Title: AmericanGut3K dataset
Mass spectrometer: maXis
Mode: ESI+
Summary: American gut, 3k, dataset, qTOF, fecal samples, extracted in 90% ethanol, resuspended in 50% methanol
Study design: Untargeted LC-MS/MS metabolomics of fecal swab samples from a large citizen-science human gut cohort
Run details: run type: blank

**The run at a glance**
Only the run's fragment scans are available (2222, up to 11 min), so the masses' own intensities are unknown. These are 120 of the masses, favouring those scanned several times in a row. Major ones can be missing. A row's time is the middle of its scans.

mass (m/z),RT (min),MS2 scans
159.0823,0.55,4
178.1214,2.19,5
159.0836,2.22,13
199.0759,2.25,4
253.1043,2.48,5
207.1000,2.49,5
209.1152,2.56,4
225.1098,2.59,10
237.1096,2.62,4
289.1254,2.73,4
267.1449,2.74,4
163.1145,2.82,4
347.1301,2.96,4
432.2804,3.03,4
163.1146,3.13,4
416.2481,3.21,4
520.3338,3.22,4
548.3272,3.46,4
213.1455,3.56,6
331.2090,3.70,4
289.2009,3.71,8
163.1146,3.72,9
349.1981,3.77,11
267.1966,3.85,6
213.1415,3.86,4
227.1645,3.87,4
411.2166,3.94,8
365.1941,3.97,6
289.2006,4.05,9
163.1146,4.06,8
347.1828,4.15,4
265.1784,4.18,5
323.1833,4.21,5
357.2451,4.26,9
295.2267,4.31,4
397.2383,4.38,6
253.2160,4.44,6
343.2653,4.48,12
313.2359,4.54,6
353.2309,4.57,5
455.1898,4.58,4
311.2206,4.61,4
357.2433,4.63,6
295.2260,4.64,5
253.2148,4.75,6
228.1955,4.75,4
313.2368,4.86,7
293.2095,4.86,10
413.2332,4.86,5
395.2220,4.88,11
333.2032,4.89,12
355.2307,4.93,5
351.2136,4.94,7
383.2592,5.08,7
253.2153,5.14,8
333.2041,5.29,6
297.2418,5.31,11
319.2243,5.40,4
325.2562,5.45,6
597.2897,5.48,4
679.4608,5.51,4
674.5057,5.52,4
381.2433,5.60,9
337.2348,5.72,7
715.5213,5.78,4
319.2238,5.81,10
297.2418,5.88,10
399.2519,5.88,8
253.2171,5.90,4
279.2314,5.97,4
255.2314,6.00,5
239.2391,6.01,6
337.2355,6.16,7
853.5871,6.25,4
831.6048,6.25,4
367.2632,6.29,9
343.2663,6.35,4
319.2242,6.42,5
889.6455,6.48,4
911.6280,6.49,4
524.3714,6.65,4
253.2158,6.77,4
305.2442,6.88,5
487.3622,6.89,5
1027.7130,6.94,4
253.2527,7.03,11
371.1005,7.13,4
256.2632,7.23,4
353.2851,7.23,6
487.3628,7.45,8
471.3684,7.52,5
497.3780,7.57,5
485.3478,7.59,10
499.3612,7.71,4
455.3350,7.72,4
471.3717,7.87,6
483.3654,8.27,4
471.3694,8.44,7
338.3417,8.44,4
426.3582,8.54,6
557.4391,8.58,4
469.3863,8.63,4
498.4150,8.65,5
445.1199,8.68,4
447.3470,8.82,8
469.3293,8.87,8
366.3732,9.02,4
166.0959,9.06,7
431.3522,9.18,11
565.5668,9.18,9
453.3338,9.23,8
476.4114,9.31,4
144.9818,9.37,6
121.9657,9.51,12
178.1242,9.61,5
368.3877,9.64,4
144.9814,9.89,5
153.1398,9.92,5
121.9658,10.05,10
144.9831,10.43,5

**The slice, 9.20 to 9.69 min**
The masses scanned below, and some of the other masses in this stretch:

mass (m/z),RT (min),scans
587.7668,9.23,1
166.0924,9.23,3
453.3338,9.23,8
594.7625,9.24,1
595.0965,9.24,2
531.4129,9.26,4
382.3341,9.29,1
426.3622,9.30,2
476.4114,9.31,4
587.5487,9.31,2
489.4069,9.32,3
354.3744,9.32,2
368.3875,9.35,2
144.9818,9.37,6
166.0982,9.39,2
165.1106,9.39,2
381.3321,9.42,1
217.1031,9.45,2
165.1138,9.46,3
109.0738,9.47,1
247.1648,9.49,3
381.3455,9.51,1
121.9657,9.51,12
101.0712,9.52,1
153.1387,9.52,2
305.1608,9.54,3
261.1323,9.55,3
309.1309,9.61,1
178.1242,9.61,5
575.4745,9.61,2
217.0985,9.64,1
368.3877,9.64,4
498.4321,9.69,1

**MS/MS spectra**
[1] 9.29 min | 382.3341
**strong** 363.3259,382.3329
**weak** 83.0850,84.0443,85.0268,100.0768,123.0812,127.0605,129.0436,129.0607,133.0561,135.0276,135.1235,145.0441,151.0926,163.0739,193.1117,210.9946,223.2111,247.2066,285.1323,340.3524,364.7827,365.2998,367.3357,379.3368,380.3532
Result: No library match. No formula scored well. Small ions: 129.0436 C8H5N2+, 84.0443 C4H6NO+, 83.0850 C6H11+.

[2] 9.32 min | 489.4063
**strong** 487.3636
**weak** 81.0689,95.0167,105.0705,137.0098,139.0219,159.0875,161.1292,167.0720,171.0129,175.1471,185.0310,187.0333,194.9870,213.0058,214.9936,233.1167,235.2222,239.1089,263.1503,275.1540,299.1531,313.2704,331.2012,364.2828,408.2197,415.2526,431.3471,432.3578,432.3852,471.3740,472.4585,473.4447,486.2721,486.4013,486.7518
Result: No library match. No formula scored well. Small ions: 105.0705 C8H9+, 81.0689 C6H9+.

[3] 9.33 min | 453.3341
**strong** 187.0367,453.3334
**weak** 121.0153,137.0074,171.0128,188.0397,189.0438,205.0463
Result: Ion formula probably C28H46NaO3+. Confidence 0.58.
Candidates for C28H46O3 [M+Na]+, with the chance of each: Cc1c(O)cc2c(c1C=O)OC(C)(CCCC(C)CCCC(C)CCCC(C)C)CC2 0.11 | Cc1cc(O)c(C=O)c2c1OC(C)(CCCC(C)CCCC(C)CCCC(C)C)CC2 0.10 | CC(=O)c1c(O)ccc2c1OC(C)(CCCC(C)CCCC(C)CCCC(C)C)CC2 0.06 | CC(=O)c1cc2c(cc1O)OC(C)(CCCC(C)CCCC(C)CCCC(C)C)CC2 0.04 | other 0.69

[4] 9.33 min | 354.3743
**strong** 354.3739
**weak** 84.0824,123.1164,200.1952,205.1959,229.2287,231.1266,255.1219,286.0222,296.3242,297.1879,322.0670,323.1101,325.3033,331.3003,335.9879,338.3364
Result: Ion formula probably C23H48NO+. A better scan would help confirm this.

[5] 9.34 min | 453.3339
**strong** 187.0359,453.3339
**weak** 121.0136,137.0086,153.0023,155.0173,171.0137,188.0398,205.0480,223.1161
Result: Ion formula probably C30H45O3+. A better scan would help confirm this.

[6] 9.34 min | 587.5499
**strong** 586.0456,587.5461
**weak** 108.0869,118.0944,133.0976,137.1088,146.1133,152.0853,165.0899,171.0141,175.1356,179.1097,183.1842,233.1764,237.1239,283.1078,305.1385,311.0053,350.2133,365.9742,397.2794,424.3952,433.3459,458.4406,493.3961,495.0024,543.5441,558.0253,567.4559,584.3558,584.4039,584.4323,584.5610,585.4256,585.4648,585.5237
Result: Ion formula C36H72N2NaO2+; adduct and structure open. Another ion of the same compound would help confirm this.

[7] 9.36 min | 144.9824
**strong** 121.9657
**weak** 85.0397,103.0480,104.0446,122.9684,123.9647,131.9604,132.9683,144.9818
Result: Reads as inorganic or metal-containing ion. Confidence 0.80.

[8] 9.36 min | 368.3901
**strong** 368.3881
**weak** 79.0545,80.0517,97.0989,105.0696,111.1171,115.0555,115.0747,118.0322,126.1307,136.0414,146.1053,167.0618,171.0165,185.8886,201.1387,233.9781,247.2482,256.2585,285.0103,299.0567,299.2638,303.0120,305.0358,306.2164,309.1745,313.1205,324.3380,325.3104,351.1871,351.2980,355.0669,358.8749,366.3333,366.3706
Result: Ion formula probably C24H50NO+. A better scan would help confirm this.

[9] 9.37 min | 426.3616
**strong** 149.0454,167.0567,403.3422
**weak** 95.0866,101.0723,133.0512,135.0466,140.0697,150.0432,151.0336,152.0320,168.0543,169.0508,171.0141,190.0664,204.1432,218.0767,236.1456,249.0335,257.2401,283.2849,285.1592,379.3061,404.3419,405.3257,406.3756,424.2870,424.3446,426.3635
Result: Reads as siloxane background ion. Confidence 0.95.

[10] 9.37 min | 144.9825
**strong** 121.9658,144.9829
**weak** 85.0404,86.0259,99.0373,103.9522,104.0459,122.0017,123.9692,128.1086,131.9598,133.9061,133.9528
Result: Reads as inorganic or metal-containing ion. Confidence 0.80.

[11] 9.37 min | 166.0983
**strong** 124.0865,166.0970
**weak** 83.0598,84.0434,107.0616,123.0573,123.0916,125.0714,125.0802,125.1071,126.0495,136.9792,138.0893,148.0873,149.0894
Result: Likely formula C8H11N3O ([M+H]+, ion C8H12N3O+). Confidence 0.88.
Candidates for C8H11N3O [M+H]+, with the chance of each: N-(2,5-dimethylpyrimidin-4-yl)acetamide, CC(=O)Nc1nc(C)ncc1C (in silico) 0.09 | CC(=O)Nc1cnc(C)nc1C (in silico) 0.04 | CC(=O)Nc1nc(C)cnc1C (in silico) 0.04 | other 0.83

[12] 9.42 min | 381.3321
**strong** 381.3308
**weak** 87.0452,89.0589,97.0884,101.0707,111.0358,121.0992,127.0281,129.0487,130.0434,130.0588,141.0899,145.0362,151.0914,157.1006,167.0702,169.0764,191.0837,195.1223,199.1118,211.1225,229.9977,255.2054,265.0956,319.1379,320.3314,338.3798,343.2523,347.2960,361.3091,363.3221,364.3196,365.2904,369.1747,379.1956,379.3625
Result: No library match. No formula scored well. Losses from the precursor: H2O to 363.3221. Small ions: 157.1006 C12H13+, 101.0707 C4H9N2O+, 89.0589 C4H9O2+.

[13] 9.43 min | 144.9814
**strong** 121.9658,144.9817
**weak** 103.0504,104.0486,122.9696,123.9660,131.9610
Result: Reads as inorganic or metal-containing ion. Confidence 0.80.

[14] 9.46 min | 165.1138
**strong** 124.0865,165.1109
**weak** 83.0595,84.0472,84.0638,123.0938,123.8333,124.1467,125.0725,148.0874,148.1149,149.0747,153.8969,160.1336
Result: Ion formula probably C8H13N4+. A better scan would help confirm this. Confidence 0.83.

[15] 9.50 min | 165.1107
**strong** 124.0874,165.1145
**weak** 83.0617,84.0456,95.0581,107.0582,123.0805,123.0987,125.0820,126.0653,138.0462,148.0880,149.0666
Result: Ion formula probably C6H14N4Na+. This spectrum alone may not be enough to confirm it. Confidence 0.73.

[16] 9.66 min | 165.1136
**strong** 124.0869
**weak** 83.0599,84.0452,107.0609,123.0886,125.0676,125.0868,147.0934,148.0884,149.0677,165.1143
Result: Ion formula C8H13N4+; adduct and structure open. A better scan would help confirm this. Confidence 0.95.

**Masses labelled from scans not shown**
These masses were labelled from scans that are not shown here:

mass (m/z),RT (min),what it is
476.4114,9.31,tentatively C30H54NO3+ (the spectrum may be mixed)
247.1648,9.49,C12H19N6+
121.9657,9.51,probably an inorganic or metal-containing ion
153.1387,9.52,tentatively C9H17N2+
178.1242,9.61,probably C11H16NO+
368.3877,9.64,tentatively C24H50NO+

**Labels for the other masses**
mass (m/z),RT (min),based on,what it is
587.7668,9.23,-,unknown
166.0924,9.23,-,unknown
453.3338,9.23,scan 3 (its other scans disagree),tentatively C28H46NaO3+
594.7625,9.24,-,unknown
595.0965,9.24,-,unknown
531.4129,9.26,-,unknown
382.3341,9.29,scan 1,unknown
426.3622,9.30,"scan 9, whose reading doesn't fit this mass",unknown
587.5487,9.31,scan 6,probably C36H72N2NaO2+
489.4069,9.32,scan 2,unknown
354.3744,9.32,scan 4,tentatively C23H48NO+
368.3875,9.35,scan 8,tentatively C24H50NO+
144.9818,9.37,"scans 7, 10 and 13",probably an inorganic or metal-containing ion
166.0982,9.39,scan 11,probably C8H11N3O [M+H]+
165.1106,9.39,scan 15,tentatively C6H14N4Na+
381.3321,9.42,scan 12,unknown
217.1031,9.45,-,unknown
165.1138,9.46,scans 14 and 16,tentatively C8H13N4+
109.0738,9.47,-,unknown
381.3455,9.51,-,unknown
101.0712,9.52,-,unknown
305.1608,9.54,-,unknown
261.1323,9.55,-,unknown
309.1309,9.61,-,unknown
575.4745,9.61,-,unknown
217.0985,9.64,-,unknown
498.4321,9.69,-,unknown